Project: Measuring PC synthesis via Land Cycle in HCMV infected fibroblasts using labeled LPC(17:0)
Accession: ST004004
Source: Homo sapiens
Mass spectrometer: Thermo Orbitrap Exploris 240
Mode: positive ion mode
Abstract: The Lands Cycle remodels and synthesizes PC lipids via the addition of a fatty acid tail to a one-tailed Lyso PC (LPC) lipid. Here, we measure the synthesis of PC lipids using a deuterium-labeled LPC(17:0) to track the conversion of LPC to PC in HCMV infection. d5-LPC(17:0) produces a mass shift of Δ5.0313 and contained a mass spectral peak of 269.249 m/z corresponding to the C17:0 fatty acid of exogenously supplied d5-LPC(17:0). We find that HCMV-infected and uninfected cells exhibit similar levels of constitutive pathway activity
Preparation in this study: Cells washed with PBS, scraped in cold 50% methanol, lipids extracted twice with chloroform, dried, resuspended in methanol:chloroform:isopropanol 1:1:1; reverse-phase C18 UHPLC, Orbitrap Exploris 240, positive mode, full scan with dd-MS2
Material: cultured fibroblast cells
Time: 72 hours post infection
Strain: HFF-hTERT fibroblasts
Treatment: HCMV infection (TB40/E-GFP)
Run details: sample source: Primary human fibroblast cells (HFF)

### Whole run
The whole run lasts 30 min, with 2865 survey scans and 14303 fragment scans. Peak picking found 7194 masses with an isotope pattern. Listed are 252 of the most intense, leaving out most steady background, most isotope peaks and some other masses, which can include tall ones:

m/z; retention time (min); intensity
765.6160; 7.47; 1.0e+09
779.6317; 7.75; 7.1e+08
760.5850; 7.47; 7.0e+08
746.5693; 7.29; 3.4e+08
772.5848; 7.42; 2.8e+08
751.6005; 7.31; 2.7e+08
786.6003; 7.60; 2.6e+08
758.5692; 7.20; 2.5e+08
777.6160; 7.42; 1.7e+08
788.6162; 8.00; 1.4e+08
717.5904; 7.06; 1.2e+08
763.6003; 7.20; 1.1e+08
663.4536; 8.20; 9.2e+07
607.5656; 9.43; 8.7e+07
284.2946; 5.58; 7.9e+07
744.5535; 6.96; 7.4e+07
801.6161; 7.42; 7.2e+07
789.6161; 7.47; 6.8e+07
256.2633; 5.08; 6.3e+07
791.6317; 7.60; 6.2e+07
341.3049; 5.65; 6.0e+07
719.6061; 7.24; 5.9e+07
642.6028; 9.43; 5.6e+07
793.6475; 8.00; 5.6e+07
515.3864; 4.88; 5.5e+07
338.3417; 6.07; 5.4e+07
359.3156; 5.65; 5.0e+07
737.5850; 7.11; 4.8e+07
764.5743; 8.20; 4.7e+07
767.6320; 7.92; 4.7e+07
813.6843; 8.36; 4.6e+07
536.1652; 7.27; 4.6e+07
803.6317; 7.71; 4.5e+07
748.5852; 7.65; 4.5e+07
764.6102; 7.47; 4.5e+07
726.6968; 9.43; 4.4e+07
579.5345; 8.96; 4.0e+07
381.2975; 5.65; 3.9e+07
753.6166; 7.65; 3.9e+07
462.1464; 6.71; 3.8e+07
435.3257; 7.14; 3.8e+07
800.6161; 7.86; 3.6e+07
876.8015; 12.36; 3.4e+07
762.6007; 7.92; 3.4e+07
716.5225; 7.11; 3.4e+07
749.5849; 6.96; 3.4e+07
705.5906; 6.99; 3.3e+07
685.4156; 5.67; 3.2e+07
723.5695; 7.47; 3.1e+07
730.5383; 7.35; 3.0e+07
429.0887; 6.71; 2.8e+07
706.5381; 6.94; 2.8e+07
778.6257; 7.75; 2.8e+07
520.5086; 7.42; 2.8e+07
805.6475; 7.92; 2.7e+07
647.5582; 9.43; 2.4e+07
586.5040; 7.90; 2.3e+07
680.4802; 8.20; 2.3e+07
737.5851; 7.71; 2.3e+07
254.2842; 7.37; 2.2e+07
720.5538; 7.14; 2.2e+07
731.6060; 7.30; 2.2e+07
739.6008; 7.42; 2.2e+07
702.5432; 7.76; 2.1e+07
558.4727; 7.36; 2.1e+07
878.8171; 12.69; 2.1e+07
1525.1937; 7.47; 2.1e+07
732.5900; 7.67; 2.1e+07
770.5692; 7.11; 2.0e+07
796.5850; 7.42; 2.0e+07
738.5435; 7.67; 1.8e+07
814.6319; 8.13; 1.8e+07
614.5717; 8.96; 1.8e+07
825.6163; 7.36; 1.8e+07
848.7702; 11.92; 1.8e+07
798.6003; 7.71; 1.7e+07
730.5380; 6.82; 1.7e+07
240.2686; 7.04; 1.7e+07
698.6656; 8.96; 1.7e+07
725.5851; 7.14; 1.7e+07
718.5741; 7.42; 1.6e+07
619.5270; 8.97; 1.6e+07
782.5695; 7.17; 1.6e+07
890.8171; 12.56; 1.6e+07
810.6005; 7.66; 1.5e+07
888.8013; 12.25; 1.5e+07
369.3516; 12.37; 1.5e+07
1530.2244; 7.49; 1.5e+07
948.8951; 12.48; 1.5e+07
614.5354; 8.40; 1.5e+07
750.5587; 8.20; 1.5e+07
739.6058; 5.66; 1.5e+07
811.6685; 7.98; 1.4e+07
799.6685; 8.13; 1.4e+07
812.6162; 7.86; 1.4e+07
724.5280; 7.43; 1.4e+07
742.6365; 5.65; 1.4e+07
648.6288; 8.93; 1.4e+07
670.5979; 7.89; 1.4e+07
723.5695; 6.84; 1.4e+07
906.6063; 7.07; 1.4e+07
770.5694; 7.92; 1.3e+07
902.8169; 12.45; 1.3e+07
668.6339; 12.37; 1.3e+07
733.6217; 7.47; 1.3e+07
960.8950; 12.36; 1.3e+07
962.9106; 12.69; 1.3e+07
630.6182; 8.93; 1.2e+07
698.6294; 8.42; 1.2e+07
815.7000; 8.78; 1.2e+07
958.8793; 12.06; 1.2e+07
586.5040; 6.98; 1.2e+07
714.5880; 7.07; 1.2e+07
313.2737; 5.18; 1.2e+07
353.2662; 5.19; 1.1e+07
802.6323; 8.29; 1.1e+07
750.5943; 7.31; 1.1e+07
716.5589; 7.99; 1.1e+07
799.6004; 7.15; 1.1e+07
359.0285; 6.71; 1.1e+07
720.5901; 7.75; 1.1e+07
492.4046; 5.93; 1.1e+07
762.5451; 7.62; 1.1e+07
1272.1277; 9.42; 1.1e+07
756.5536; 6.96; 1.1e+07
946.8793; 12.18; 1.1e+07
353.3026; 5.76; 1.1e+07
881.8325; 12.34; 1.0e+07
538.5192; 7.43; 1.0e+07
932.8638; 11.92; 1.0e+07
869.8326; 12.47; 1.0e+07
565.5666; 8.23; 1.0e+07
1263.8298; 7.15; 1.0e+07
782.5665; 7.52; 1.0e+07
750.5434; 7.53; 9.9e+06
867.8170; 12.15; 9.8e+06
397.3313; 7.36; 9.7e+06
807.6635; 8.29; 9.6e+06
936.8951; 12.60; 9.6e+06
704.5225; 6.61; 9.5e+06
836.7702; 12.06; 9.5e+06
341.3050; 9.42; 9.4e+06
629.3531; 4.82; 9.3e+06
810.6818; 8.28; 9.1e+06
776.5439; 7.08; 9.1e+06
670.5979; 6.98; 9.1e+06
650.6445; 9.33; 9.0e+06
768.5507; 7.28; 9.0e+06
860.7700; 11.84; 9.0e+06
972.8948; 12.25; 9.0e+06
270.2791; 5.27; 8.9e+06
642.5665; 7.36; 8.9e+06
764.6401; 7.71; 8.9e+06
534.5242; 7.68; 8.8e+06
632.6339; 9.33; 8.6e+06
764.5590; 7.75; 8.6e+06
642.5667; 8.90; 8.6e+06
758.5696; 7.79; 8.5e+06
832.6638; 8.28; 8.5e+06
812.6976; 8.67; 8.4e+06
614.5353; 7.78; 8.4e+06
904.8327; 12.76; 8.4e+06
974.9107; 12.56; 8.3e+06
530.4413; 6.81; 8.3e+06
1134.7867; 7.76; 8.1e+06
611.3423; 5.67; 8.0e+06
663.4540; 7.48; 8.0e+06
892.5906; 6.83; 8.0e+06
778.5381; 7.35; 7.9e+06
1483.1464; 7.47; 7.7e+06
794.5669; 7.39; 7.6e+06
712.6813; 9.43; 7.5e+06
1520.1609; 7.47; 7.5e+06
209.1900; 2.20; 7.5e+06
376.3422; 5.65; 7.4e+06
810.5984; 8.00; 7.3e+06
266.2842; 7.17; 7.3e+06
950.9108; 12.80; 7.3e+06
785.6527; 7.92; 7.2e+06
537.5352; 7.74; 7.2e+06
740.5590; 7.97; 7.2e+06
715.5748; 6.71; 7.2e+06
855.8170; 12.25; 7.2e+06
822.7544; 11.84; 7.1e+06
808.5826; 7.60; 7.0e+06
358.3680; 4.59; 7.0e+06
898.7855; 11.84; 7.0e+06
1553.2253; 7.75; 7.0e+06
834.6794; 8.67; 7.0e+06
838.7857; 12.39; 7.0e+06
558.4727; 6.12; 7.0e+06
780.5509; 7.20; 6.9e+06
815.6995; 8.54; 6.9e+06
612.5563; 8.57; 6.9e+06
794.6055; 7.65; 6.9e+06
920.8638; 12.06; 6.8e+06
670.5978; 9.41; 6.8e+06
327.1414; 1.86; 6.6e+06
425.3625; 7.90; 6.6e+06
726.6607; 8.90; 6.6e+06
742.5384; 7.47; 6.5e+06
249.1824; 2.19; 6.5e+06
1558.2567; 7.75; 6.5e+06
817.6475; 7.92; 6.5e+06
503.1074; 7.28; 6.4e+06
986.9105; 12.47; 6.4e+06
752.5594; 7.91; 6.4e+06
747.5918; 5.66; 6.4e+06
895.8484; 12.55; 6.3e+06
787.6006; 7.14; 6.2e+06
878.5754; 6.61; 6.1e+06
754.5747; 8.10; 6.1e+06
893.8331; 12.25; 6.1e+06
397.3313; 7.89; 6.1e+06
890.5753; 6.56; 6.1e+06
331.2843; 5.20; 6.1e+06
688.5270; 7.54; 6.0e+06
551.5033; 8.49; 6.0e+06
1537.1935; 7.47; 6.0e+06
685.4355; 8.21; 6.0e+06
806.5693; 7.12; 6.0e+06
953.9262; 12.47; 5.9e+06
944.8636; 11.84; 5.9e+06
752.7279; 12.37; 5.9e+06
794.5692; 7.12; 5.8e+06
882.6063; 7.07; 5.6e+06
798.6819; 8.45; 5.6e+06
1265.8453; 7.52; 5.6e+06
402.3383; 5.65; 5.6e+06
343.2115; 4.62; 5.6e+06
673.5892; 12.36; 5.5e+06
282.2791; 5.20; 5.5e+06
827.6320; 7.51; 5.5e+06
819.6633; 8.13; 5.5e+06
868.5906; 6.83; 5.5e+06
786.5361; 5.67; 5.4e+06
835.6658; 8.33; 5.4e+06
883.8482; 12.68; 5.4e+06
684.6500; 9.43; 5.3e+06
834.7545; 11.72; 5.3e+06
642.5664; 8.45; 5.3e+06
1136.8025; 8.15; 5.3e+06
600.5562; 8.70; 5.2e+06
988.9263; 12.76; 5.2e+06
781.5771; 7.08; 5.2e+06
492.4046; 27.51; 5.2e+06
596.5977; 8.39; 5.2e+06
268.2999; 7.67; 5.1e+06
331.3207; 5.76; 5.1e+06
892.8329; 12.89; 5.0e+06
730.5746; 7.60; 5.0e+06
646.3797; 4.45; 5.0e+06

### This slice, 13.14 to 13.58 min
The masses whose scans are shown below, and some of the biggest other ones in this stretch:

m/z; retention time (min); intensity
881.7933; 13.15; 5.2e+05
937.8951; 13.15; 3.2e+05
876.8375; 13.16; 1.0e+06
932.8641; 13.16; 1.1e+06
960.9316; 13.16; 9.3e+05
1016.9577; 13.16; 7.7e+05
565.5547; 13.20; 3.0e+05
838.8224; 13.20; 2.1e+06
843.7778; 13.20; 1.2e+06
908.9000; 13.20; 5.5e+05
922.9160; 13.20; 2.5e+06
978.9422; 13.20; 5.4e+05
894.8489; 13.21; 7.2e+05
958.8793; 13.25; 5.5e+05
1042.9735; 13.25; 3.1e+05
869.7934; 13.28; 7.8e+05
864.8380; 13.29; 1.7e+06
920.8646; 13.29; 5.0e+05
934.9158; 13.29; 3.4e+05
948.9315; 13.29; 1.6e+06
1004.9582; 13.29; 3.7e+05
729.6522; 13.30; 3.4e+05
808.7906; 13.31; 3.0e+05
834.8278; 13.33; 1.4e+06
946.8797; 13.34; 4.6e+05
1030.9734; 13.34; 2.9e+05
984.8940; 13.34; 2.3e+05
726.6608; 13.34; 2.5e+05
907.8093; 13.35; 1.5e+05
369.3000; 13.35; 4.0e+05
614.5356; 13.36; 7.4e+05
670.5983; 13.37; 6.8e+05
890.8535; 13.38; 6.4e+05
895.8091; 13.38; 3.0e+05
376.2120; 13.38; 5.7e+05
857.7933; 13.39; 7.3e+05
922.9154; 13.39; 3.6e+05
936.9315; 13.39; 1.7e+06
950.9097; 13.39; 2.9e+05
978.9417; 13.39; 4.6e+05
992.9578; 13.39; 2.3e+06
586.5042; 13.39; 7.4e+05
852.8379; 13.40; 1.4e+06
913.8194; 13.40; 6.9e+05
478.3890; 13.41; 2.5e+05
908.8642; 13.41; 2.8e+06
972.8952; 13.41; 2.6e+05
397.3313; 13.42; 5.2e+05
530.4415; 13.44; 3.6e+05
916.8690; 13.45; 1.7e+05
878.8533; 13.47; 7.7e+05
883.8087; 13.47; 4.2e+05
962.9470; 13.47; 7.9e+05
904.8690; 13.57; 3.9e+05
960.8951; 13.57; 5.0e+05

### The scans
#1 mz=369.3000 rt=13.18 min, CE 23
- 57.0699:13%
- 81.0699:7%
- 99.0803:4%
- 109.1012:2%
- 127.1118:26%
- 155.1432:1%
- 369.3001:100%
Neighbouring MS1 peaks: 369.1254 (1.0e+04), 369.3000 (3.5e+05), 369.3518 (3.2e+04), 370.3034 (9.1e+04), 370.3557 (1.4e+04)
Composition C22H41O4+; not identified further. May be an in-source fragment.
Assigned peaks: m/z 57.0699 C4H9+; m/z 81.0699 C6H9+; m/z 99.0803 C6H11O+; m/z 109.1012 C8H13+; m/z 127.1118 C8H15O+; m/z 155.1432 C10H19O+; m/z 369.3001 C22H41O4+ (precursor)

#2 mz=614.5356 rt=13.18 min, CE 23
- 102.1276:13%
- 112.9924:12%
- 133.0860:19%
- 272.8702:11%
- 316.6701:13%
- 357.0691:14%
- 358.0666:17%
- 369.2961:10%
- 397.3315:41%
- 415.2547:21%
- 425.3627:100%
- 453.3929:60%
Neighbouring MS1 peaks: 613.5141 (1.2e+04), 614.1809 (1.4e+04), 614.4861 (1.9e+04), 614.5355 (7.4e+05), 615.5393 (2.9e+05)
Likely formula C36H68O6 ([M+NH4]+, ion C36H72NO6+).
Assigned peaks: m/z 397.3315 C24H45O4+; m/z 425.3627 C26H49O4+; m/z 453.3929 C28H53O4+

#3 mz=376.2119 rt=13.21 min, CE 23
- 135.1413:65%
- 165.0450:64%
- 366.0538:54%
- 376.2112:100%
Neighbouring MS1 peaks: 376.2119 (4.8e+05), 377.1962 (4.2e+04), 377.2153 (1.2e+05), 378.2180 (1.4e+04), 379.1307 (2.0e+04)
Tentative composition C21H30NO5+. A better scan would help confirm this. Some main peaks are unassigned, so the spectrum may be mixed.

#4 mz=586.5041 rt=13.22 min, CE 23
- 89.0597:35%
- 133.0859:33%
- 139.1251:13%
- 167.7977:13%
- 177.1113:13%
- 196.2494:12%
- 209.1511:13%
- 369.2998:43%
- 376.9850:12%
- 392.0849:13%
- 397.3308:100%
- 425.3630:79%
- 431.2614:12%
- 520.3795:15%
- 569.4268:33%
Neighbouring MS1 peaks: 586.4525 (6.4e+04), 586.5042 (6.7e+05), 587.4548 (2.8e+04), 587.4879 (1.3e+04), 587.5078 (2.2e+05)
Tentative composition C34H68NO6+.
Assigned peaks: m/z 369.2998 C22H41O4+; m/z 397.3308 C24H45O4+; m/z 425.3630 C26H49O4+

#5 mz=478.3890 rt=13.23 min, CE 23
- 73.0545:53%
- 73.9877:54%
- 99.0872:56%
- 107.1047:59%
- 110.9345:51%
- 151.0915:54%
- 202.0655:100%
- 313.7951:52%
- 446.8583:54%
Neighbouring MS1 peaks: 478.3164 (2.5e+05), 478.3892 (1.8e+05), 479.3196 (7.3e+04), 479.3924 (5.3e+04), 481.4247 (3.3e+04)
Tentative composition C29H52NO4+. Some main peaks are unassigned, so the spectrum may be mixed. The spectrum may be mixed.

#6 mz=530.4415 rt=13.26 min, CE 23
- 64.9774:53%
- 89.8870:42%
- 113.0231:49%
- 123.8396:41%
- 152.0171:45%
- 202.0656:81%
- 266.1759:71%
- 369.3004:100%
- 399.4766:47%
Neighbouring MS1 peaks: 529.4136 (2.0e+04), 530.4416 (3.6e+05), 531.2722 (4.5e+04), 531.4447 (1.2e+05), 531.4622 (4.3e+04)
Tentative composition C30H60NO6+.

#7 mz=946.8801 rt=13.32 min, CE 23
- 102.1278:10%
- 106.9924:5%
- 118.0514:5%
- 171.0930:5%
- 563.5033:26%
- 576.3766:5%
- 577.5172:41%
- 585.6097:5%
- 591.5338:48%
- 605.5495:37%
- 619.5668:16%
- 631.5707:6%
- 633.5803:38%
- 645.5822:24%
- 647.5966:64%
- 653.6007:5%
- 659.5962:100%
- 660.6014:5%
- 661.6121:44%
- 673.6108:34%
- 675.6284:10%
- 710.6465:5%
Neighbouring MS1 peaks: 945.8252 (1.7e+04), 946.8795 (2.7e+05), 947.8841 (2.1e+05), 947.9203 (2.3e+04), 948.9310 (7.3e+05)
Composition C60H116NO6+; not identified further. Likely class: Glycerolipids.
Assigned peaks: m/z 563.5033 C36H67O4+; m/z 577.5172 C37H69O4+; m/z 591.5338 C38H71O4+; m/z 605.5495 C39H73O4+; m/z 619.5668 C40H75O4+; m/z 633.5803 C41H77O4+; m/z 645.5822 C42H77O4+; m/z 647.5966 C42H79O4+; m/z 659.5962 C43H79O4+; m/z 661.6121 C43H81O4+; m/z 673.6108 C44H81O4+; m/z 675.6284 C44H83O4+

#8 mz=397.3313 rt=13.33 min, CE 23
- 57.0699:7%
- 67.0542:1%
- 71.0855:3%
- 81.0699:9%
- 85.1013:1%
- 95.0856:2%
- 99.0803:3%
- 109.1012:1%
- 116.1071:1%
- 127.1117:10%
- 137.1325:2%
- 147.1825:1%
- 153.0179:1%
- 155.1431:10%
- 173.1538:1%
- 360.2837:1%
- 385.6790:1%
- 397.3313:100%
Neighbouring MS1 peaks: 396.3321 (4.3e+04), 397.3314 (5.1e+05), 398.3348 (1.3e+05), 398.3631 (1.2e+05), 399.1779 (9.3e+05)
Composition C24H45O4+; not identified further. May be an in-source fragment.
Assigned peaks: m/z 57.0699 C4H9+; m/z 67.0542 C5H7+; m/z 71.0855 C5H11+; m/z 81.0699 C6H9+; m/z 85.1013 C6H13+; m/z 95.0856 C7H11+; m/z 99.0803 C6H11O+; m/z 109.1012 C8H13+; m/z 127.1117 C8H15O+; m/z 137.1325 C10H17+; m/z 155.1431 C10H19O+; m/z 173.1538 C10H21O2+; m/z 397.3313 C24H45O4+ (precursor)

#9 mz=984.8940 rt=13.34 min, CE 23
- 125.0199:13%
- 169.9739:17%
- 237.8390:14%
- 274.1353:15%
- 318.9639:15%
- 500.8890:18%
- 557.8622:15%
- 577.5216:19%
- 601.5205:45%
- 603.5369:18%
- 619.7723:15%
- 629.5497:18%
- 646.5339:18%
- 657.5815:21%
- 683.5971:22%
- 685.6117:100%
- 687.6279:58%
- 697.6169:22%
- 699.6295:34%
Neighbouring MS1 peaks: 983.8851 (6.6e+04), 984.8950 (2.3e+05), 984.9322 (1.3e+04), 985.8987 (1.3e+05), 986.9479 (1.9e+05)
[M+NH4]+ of TG 60:4, C63H114O6 (rule-based lipid annotation). Only the total of carbons and double bonds is known.
Assigned peaks: m/z 274.1353 C20H18O+•; m/z 601.5205 C39H69O4+; m/z 629.5497 C41H73O4+; m/z 657.5815 C43H77O4+; m/z 683.5971 C45H79O4+; m/z 685.6117 C45H81O4+; m/z 687.6279 C45H83O4+; m/z 699.6295 C46H83O4+

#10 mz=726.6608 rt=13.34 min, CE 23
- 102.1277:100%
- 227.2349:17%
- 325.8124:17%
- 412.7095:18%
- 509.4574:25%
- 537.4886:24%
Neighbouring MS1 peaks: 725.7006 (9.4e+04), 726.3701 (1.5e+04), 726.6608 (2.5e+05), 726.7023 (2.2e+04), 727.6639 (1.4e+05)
Composition C44H88NO6+; not identified further.
Assigned peaks: m/z 509.4574 C32H61O4+; m/z 537.4886 C34H65O4+

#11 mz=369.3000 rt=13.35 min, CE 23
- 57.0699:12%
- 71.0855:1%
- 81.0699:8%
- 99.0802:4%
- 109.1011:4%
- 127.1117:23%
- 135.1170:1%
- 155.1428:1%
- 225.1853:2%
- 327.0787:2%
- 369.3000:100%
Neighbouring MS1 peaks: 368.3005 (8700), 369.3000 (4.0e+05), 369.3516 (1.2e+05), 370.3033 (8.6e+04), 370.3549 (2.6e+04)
Composition C22H41O4+; not identified further. May be an in-source fragment.
Assigned peaks: m/z 57.0699 C4H9+; m/z 71.0855 C5H11+; m/z 81.0699 C6H9+; m/z 99.0802 C6H11O+; m/z 109.1011 C8H13+; m/z 127.1117 C8H15O+; m/z 135.1170 C10H15+; m/z 155.1428 C10H19O+; m/z 225.1853 C14H25O2+; m/z 369.3000 C22H41O4+ (precursor)

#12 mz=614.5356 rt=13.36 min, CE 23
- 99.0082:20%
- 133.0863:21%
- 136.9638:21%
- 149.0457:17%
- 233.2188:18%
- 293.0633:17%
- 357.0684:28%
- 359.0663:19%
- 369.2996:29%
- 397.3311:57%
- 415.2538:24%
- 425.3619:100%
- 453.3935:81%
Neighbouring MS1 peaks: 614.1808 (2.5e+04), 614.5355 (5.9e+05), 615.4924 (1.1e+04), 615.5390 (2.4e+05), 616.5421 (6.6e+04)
Likely formula C36H68O6 ([M+NH4]+, ion C36H72NO6+).
Assigned peaks: m/z 99.0082 C4H3O3+; m/z 369.2996 C22H41O4+; m/z 397.3311 C24H45O4+; m/z 425.3619 C26H49O4+; m/z 453.3935 C28H53O4+

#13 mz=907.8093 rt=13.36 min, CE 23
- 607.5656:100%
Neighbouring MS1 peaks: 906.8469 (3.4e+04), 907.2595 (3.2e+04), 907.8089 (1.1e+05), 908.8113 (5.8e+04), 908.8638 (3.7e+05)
Tentative composition C58H108NaO5+. The spectrum may be mixed.
Assigned peaks: m/z 607.5656 C39H75O4+

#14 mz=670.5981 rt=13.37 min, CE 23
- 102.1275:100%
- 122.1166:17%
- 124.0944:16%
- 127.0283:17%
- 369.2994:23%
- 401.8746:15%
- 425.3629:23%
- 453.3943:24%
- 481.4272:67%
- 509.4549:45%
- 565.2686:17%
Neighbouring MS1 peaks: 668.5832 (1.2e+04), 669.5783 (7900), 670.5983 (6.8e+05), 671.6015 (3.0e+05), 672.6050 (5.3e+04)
Composition C40H80NO6+; not identified further.
Assigned peaks: m/z 369.2994 C22H41O4+; m/z 425.3629 C26H49O4+; m/z 453.3943 C28H53O4+; m/z 509.4549 C32H61O4+

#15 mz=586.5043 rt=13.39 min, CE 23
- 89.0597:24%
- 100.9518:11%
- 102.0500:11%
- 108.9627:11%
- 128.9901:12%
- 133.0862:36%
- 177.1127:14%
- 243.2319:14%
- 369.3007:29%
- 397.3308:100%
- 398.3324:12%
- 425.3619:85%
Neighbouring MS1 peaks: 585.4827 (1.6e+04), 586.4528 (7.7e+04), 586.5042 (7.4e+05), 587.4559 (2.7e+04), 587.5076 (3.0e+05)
Tentative composition C34H68NO6+.
Assigned peaks: m/z 243.2319 C15H31O2+; m/z 369.3007 C22H41O4+; m/z 397.3308 C24H45O4+; m/z 425.3619 C26H49O4+

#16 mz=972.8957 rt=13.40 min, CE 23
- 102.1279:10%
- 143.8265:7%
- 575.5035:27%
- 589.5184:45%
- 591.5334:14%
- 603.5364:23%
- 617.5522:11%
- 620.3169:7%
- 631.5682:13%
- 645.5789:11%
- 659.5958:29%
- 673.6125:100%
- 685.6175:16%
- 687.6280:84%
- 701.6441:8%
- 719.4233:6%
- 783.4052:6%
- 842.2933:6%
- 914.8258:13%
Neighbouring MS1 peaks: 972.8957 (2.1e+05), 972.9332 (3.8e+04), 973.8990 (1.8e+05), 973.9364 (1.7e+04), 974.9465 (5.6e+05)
Tentative composition C62H118NO6+.
Assigned peaks: m/z 575.5035 C37H67O4+; m/z 589.5184 C38H69O4+; m/z 591.5334 C38H71O4+; m/z 659.5958 C43H79O4+; m/z 673.6125 C44H81O4+; m/z 687.6280 C45H83O4+; m/z 701.6441 C46H85O4+

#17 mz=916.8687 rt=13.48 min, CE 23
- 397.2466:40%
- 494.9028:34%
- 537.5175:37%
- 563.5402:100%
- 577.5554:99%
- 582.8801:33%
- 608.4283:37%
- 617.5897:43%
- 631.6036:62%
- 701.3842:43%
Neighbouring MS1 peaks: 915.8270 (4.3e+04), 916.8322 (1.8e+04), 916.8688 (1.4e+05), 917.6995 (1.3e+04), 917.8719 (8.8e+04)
Tentative composition C59H114NO5+.

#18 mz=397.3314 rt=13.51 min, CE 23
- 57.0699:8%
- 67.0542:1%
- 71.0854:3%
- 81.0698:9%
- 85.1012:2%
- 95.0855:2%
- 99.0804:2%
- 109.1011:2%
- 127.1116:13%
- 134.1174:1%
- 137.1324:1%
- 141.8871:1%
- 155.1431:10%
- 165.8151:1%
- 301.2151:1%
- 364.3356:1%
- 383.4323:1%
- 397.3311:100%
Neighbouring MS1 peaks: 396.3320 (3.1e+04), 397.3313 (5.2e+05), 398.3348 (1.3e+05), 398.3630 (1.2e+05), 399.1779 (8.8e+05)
Composition C24H45O4+; not identified further. Likely class: Fatty Acyls. May be an in-source fragment.
Assigned peaks: m/z 57.0699 C4H9+; m/z 67.0542 C5H7+; m/z 71.0854 C5H11+; m/z 81.0698 C6H9+; m/z 85.1012 C6H13+; m/z 95.0855 C7H11+; m/z 99.0804 C6H11O+; m/z 109.1011 C8H13+; m/z 127.1116 C8H15O+; m/z 137.1324 C10H17+; m/z 155.1431 C10H19O+; m/z 397.3311 C24H45O4+ (precursor)

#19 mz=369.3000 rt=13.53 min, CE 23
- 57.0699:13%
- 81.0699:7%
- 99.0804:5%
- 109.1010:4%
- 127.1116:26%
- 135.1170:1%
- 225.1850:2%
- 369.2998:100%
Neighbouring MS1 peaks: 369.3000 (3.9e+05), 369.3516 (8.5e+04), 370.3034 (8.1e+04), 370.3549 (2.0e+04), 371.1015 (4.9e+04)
Composition C22H41O4+; not identified further. May be an in-source fragment.
Assigned peaks: m/z 57.0699 C4H9+; m/z 81.0699 C6H9+; m/z 99.0804 C6H11O+; m/z 109.1010 C8H13+; m/z 127.1116 C8H15O+; m/z 135.1170 C10H15+; m/z 225.1850 C14H25O2+; m/z 369.2998 C22H41O4+ (precursor)

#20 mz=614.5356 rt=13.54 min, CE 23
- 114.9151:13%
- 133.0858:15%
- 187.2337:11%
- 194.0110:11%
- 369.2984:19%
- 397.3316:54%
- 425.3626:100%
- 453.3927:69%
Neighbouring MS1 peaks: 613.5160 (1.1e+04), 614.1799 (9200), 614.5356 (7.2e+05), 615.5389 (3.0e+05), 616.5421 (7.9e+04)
Likely formula C36H68O6 ([M+NH4]+, ion C36H72NO6+).
Assigned peaks: m/z 397.3316 C24H45O4+; m/z 425.3626 C26H49O4+; m/z 453.3927 C28H53O4+

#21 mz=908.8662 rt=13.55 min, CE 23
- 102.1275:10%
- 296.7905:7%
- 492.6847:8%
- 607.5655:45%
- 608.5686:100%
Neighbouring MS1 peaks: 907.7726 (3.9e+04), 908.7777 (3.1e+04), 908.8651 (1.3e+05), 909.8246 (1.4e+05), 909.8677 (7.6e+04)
Level 3: TG 54:0 | C57H110O6 | [M+NH4]+. Sum composition; the individual chains are not resolved.
Assigned peaks: m/z 102.1275 C6H16N+; m/z 607.5655 C39H75O4+

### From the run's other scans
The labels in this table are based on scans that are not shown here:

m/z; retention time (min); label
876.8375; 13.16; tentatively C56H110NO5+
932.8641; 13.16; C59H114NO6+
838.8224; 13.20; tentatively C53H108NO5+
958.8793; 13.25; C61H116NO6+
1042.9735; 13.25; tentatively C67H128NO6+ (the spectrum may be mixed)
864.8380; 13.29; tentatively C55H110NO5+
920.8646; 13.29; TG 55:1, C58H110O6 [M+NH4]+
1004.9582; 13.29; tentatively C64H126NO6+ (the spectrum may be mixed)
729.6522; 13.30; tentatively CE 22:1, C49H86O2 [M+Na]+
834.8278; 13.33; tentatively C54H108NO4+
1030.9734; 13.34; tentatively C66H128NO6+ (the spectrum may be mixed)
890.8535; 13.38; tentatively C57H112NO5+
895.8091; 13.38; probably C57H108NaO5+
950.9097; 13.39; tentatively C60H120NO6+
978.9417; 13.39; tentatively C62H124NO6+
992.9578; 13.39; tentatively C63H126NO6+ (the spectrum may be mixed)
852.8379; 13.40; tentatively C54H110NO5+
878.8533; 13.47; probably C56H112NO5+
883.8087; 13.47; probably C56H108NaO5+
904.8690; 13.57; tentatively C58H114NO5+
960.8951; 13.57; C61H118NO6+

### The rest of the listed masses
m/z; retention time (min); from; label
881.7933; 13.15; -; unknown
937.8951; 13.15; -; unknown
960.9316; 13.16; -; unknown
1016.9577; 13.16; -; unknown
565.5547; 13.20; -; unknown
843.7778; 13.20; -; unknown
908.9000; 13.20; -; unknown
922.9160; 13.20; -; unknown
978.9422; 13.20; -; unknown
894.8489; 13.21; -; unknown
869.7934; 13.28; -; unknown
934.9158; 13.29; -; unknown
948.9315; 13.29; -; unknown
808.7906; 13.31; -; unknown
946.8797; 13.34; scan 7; C60H116NO6+
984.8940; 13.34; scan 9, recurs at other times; TG 60:4, C63H114O6 [M+NH4]+ (perhaps background, or a peak's tail)
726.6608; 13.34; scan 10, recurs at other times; C44H88NO6+ (perhaps background, or a peak's tail)
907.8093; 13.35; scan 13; tentatively C58H108NaO5+ (the spectrum may be mixed)
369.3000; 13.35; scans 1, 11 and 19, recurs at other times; C22H41O4+ (perhaps background, or a peak's tail)
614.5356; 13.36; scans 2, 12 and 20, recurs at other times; probably C36H68O6 [M+NH4]+ (perhaps background, or a peak's tail)
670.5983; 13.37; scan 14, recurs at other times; C40H80NO6+ (perhaps background, or a peak's tail)
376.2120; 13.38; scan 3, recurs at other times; tentatively C21H30NO5+ (the spectrum may be mixed) (perhaps background, or a peak's tail)
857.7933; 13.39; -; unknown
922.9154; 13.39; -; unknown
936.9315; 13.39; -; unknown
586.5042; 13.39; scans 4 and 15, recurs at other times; tentatively C34H68NO6+ (perhaps background, or a peak's tail)
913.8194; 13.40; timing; probably [M+Na]+ of the molecule that gives 908.8642 (TG 54:0)
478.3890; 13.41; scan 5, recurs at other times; tentatively C29H52NO4+ (the spectrum may be mixed) (perhaps background, or a peak's tail)
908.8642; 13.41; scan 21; TG 54:0, C57H110O6 [M+NH4]+
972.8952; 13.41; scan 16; tentatively C62H118NO6+
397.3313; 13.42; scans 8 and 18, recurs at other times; C24H45O4+ (perhaps background, or a peak's tail)
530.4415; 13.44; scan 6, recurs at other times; tentatively C30H60NO6+ (perhaps background, or a peak's tail)
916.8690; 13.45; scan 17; tentatively C59H114NO5+
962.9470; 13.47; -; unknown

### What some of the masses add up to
- At 13.41 min, 2 masses probably come from one molecule, TG 54:0 (C57H110O6): 908.8642 [M+NH4]+ and 913.8194 [M+Na]+.